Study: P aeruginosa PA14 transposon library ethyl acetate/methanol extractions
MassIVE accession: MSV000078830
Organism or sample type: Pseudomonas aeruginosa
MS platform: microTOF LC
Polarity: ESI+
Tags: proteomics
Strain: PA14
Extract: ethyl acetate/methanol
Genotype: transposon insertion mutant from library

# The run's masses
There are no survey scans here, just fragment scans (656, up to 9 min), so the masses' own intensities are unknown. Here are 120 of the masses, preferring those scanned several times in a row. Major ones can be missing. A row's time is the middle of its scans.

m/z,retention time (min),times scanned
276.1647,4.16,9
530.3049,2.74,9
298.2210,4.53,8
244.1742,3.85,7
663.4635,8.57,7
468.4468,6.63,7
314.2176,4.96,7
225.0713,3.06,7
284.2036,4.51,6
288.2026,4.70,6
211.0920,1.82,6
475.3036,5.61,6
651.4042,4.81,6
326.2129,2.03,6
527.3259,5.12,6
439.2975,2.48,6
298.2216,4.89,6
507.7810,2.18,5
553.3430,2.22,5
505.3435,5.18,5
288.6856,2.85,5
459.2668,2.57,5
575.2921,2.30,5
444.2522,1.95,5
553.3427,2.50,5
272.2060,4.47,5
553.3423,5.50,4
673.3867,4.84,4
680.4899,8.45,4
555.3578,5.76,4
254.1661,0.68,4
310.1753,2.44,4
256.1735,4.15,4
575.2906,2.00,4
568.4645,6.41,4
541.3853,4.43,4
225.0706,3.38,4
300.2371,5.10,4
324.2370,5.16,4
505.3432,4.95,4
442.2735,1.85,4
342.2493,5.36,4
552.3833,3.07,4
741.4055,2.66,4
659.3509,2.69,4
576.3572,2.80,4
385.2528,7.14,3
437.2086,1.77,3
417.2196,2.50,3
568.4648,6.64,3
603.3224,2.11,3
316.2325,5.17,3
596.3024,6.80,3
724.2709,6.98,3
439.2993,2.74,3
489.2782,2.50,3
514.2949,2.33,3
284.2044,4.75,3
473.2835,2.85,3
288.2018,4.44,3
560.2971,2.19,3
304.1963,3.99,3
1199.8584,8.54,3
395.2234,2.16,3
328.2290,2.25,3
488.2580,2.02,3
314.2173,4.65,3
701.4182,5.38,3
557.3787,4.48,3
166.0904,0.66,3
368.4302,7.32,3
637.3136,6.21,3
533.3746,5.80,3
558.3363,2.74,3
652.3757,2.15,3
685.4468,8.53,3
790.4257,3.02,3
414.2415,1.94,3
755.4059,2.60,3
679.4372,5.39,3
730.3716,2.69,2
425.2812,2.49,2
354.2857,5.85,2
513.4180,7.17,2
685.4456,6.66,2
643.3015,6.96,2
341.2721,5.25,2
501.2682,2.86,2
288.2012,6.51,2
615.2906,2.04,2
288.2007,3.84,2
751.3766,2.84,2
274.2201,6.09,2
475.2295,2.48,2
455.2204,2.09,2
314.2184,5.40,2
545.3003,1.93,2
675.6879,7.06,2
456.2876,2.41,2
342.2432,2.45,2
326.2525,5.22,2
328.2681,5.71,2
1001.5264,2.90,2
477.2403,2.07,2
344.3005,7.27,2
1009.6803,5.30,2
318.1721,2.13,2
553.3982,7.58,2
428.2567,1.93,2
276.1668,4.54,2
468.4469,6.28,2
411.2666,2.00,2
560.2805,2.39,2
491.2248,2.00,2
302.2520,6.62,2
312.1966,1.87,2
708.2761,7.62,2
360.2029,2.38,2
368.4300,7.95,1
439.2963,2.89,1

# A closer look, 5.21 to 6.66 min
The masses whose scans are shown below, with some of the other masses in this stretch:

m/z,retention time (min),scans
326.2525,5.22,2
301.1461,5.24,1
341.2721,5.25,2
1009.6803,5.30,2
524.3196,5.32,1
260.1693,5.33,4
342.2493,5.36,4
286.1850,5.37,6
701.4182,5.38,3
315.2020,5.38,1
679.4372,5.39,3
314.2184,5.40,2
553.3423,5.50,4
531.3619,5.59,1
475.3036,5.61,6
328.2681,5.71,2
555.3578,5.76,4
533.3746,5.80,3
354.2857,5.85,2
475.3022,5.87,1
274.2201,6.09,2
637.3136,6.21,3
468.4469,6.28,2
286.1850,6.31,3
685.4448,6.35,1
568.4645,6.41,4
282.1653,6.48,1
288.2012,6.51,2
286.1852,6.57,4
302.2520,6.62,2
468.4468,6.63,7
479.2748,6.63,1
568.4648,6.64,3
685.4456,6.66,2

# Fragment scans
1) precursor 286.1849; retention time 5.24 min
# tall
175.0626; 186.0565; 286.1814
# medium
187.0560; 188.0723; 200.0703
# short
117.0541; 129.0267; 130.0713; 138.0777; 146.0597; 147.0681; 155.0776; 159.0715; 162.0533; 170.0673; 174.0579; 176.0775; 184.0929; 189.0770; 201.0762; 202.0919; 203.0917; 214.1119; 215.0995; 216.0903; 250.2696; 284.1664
Probably not a sample metabolite as such: calcium adduct ion, CaC15H29NNa+. Confidence 0.79.

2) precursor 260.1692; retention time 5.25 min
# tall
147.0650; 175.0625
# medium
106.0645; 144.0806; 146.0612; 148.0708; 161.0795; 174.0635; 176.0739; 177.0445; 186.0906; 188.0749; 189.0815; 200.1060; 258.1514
Probably not a sample metabolite as such: calcium adduct ion, CaC15H26N+. This scan alone may not settle the call. Confidence 0.67.

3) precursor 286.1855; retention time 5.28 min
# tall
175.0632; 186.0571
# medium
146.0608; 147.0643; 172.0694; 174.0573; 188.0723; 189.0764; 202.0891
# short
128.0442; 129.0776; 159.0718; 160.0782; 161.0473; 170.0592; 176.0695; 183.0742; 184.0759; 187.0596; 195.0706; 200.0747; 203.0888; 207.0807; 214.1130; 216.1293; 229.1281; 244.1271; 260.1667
Probably not a sample metabolite as such: calcium adduct ion, CaC15H29NNa+. Confidence 0.79.

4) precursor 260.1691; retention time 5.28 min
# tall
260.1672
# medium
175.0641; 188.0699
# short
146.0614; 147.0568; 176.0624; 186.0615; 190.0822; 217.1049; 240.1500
Probably not a sample metabolite as such: calcium adduct ion, CaC15H26N+. This scan alone may not settle the call. Confidence 0.70.

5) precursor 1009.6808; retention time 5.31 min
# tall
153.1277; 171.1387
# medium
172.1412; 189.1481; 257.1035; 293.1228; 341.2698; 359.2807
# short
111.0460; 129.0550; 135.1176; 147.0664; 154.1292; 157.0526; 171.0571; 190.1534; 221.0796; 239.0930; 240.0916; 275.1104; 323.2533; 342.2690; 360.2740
Tentatively Rha-C10-C10, CCCCCCCC(CC(=O)O)OC(=O)CC(CCCCCCC)OC1OC(C)C(O)C(O)C1O or a related isomer (C26H48O9, [2M+H]+). Another ion of the same compound would help confirm this. Confidence 0.61.
Peaks: 135.1176 C10H15+; 153.1277 C10H17O+; 171.1387 C10H19O2+; 189.1481 C10H21O3+; 239.0930 C12H15O5+; 257.1035 C12H17O6+; 275.1104 C12H19O7+; 293.1228 C12H21O8+; 341.2698 C20H37O4+; 359.2807 C20H39O5+

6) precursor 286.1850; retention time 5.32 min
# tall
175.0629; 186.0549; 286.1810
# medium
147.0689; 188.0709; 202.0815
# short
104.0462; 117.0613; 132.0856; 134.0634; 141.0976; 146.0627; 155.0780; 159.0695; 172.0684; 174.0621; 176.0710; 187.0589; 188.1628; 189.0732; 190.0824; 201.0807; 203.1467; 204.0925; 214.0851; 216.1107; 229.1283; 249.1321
Probably not a sample metabolite as such: calcium adduct ion, CaC15H29NNa+. Confidence 0.79.

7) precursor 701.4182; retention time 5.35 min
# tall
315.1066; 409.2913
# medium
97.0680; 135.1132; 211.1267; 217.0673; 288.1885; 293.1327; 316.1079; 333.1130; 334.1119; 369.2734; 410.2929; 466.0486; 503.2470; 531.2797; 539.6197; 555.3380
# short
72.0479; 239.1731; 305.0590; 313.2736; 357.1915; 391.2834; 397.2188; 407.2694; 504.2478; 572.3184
Tentatively CCCCCCCCCC(CC(=O)O)OC(=O)CC(CCCCCCC)OC1OC(C)C(O)C(O)C1OC1OC(C)C(O)C(O)C1O or a related isomer (C34H62O13, [M+Na]+). Confidence 0.52. Likely class: Fatty Acyls. This scan alone may not settle the call.
Candidates for C34H62O13 [M+Na]+, with the chance of each: 0.34 CCCCCCCCCC(CC(=O)O)OC(=O)CC(CCCCCCC)OC1OC(C)C(O)C(O)C1OC1OC(C)C(O)C(O)C1O; 0.66 none of these
Peaks: 313.2736 C19H37O3+; 369.2734 C23H38NaO2+; 555.3380 C26H51O12+

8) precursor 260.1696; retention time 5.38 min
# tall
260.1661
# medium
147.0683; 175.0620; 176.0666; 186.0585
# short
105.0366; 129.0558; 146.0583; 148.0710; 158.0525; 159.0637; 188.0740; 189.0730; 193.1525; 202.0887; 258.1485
Probably not a sample metabolite as such: calcium adduct ion, CaC15H26N+. This scan alone may not settle the call. Confidence 0.67.

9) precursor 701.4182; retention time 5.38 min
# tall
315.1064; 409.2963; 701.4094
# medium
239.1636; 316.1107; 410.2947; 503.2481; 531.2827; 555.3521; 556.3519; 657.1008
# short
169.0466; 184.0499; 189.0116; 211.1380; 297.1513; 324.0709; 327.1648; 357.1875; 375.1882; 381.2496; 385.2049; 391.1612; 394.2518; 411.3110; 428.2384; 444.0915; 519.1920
Tentatively CCCCCCCCCC(CC(=O)O)OC(=O)CC(CCCCCCC)OC1OC(C)C(O)C(O)C1OC1OC(C)C(O)C(O)C1O or a related isomer (C34H62O13, [M+Na]+). Confidence 0.52. Likely class: Fatty Acyls.
Candidates for C34H62O13 [M+Na]+, with the chance of each: 0.38 CCCCCCCCCC(CC(=O)O)OC(=O)CC(CCCCCCC)OC1OC(C)C(O)C(O)C1OC1OC(C)C(O)C(O)C1O; 0.62 none of these
Peaks: 169.0466 C6H10NaO4+; 327.1648 C13H27O9+; 375.1882 C14H31O11+; 381.2496 C18H37O8+; 701.4094 C34H62NaO13+ precursor

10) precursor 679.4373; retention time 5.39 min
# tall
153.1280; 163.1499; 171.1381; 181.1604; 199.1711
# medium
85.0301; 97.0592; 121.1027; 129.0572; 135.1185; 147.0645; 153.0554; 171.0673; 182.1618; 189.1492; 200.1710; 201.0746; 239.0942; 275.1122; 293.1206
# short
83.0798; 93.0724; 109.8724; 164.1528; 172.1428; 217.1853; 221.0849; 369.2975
Comes out with scan 7, and together they fit one molecule, C34H62O13, as [M+Na]+ there and [M+H]+ here. Tentatively CCCCCCCCCC(CC(=O)O)OC(=O)CC(CCCCCCC)OC1OC(C)C(O)C(O)C1OC1OC(C)C(O)C(O)C1O or a related isomer (C34H62O13, [M+H]+). Confidence 0.52. Likely class: Fatty Acyls.
Candidates for C34H62O13 [M+H]+, with the chance of each: 0.16 CCCCCCCCCC(CC(=O)O)OC(=O)CC(CCCCCCC)OC1OC(C)C(O)C(O)C1OC1OC(C)C(O)C(O)C1O; 0.14 CCCCCCCCCC(CC(=O)OC(CCCCCCC)CC(=O)O)OC1OC(C)C(O)C(O)C1OC1OC(C)C(O)C(O)C1O; 0.04 CCCCCCCCCC(CC(=O)O)OC(=O)CC(CCCCCCC)OC1OC(C)C(O)C(OC2OC(C)C(O)C(O)C2O)C1O; 0.66 none of these
Peaks: 85.0301 C4H5O2+; 121.1027 C9H13+; 135.1185 C10H15+; 147.0645 C6H11O4+; 153.0554 C8H9O3+; 153.1280 C10H17O+; 163.1499 C12H19+; 171.1381 C10H19O2+; 181.1604 C12H21O+; 189.1492 C10H21O3+; 199.1711 C12H23O2+; 201.0746 C9H13O5+; 275.1122 C12H19O7+; 369.2975 C22H41O4+

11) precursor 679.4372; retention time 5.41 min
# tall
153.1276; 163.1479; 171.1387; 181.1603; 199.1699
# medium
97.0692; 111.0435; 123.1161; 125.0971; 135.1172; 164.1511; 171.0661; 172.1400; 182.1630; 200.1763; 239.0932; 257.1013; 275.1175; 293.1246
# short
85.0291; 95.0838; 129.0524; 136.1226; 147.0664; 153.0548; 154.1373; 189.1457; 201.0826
Comes out with scan 7, and the two masses fit one molecule, C34H62O13, as [M+Na]+ there and [M+H]+ here. Tentatively CCCCCCCCCC(CC(=O)O)OC(=O)CC(CCCCCCC)OC1OC(C)C(O)C(O)C1OC1OC(C)C(O)C(O)C1O or a related isomer (C34H62O13, [M+H]+). Confidence 0.52.
Candidates for C34H62O13 [M+H]+, with the chance of each: 0.16 CCCCCCCCCC(CC(=O)O)OC(=O)CC(CCCCCCC)OC1OC(C)C(O)C(O)C1OC1OC(C)C(O)C(O)C1O; 0.14 CCCCCCCCCC(CC(=O)OC(CCCCCCC)CC(=O)O)OC1OC(C)C(O)C(O)C1OC1OC(C)C(O)C(O)C1O; 0.04 CCCCCCCCCC(CC(=O)O)OC(=O)CC(CCCCCCC)OC1OC(C)C(O)C(OC2OC(C)C(O)C(O)C2O)C1O; 0.66 none of these
Peaks: 85.0291 C4H5O2+; 95.0838 C7H11+; 111.0435 C6H7O2+; 123.1161 C9H15+; 125.0971 C8H13O+; 135.1172 C10H15+; 147.0664 C6H11O4+; 153.0548 C8H9O3+; 153.1276 C10H17O+; 163.1479 C12H19+; 171.0661 C8H11O4+; 171.1387 C10H19O2+; 181.1603 C12H21O+; 199.1699 C12H23O2+; 239.0932 C12H15O5+; 257.1013 C12H17O6+; 293.1246 C12H21O8+

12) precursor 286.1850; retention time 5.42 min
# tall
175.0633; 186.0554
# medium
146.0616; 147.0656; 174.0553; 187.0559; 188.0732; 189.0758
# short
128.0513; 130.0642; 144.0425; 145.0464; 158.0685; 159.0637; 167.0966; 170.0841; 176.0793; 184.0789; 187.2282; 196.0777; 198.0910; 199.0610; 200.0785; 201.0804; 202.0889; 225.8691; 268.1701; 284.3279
Probably not a sample metabolite as such: calcium adduct ion, CaC15H29NNa+. Confidence 0.79.

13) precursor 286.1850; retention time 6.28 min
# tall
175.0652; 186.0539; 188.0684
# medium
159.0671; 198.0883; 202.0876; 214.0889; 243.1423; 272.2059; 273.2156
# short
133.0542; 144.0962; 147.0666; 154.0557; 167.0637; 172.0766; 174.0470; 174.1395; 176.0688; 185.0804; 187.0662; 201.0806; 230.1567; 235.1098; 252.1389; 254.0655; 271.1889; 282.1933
Probably not a sample metabolite as such: calcium adduct ion, CaC15H29NNa+. This scan alone may not settle the call. Confidence 0.77.

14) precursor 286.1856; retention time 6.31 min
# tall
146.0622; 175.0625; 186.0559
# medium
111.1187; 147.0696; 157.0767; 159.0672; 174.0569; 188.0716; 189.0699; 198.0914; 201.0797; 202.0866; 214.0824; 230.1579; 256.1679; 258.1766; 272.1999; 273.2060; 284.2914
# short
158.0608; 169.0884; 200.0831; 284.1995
Probably not a sample metabolite as such: calcium adduct ion, CaC15H29NNa+. Confidence 0.79.

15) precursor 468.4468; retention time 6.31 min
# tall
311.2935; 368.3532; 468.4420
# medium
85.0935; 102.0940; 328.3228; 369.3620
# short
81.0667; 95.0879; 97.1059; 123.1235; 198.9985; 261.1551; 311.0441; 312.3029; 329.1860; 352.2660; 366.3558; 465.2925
Tentatively CCCCCCCCCCCCCCCCCC(=O)OCCN1C(C)(C)CC(O)CC1(C)C or a related isomer (C29H57NO3, [M+H]+). This scan alone may not settle the call. Confidence 0.60.
Peaks: 311.2935 C20H39O2+; 328.3228 C20H42NO2+; 368.3532 C23H46NO2+; 468.4420 C29H58NO3+ precursor

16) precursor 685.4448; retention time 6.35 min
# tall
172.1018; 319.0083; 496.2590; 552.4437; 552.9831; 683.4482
Tentative composition C42H63NaO4P+. Another ion of the same compound would help confirm this.

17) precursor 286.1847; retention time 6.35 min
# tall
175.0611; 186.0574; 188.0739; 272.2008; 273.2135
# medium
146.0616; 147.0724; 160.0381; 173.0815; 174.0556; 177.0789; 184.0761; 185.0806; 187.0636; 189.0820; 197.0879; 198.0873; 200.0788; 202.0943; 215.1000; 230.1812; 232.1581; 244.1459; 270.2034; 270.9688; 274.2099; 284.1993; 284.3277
Probably not a sample metabolite as such: calcium adduct ion, CaC15H29NNa+. This scan alone may not settle the call. Confidence 0.77.

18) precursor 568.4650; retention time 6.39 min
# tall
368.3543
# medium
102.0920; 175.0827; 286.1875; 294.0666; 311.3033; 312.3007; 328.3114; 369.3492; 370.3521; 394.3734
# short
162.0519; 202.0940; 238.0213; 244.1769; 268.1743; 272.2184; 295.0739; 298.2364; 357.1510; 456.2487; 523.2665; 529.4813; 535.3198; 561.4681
Tentative composition C33H62NO6+. This scan alone may not settle the call. Confidence 0.53.
Candidates for C33H61NO6 [M+H]+, with the chance of each: 0.10 CCCCCCCCCCCCCCCCCC(=O)OCCN1C(C)(C)CC(OC(=O)CCC(=O)O)CC1(C)C (in silico); 0.90 none of these
Peaks: 102.0920 C5H12NO+; 268.1743 C11H26NO6+; 298.2364 C17H32NO3+; 368.3543 C23H46NO2+

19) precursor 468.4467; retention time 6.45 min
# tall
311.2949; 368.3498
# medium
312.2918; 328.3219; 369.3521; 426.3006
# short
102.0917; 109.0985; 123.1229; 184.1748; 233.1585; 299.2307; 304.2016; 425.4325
Tentatively CCCCCCCCCCCCCCCCCC(=O)OCCN1C(C)(C)CC(O)CC1(C)C or a related isomer (C29H57NO3, [M+H]+). Confidence 0.61.
Peaks: 102.0917 C5H12NO+; 311.2949 C20H39O2+; 312.2918 C19H38NO2+; 328.3219 C20H42NO2+; 368.3498 C23H46NO2+; 425.4325 C28H57O2+ (HNCO lost)

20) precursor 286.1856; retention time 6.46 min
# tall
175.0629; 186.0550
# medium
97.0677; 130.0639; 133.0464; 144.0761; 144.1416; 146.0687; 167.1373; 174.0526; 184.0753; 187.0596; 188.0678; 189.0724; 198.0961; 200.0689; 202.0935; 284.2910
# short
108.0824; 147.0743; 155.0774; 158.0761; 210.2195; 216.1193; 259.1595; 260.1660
Probably not a sample metabolite as such: calcium adduct ion, CaC17H28N+. This scan alone may not settle the call. Confidence 0.65.

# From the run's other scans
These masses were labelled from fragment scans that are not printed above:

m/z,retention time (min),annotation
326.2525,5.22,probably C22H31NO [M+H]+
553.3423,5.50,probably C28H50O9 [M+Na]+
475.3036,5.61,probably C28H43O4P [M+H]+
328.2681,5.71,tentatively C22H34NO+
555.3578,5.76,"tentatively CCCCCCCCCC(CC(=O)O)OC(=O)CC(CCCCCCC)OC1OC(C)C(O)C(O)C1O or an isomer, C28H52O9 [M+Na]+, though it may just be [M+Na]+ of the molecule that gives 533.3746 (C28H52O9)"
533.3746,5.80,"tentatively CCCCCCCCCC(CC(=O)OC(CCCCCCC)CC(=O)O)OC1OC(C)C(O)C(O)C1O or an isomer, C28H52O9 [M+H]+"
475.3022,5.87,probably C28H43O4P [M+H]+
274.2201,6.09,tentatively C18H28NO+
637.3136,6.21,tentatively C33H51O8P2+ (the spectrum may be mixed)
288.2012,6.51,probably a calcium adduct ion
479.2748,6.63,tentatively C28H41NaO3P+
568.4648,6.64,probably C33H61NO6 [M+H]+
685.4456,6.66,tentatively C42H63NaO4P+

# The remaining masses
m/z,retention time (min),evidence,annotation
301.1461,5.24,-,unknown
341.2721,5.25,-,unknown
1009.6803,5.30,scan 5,"tentatively Rha-C10-C10 or an isomer, C26H48O9 [2M+H]+"
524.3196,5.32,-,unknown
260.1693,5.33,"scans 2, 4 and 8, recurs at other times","probably a calcium adduct ion (perhaps background, or a peak's tail)"
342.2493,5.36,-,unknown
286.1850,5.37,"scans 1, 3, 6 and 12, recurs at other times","probably a calcium adduct ion (perhaps background, or a peak's tail)"
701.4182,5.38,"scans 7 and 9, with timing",probably [M+Na]+ of the molecule that gives 679.4372 (C34H62O13)
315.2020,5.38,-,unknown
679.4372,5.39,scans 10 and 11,"tentatively CCCCCCCCCC(CC(=O)O)OC(=O)CC(CCCCCCC)OC1OC(C)C(O)C(O)C1OC1OC(C)C(O)C(O)C1O or an isomer, C34H62O13 [M+H]+"
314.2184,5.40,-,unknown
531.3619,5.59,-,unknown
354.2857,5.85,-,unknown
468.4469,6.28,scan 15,"tentatively CCCCCCCCCCCCCCCCCC(=O)OCCN1C(C)(C)CC(O)CC1(C)C or an isomer, C29H57NO3 [M+H]+, usually a lab contaminant"
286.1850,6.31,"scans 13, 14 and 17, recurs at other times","probably a calcium adduct ion (perhaps background, or a peak's tail)"
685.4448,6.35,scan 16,tentatively C42H63NaO4P+
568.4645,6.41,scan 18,tentatively C33H62NO6+
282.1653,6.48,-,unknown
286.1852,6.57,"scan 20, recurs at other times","probably a calcium adduct ion (perhaps background, or a peak's tail)"
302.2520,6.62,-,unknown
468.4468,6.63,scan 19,"tentatively CCCCCCCCCCCCCCCCCC(=O)OCCN1C(C)(C)CC(O)CC1(C)C or an isomer, C29H57NO3 [M+H]+, usually a lab contaminant"

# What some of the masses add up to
- At 5.39 min, 2 masses probably come from one molecule, tentatively CCCCCCCCCC(CC(=O)O)OC(=O)CC(CCCCCCC)OC1OC(C)C(O)C(O)C1OC1OC(C)C(O)C(O)C1O or an isomer (C34H62O13): 679.4372 [M+H]+ and 701.4182 [M+Na]+.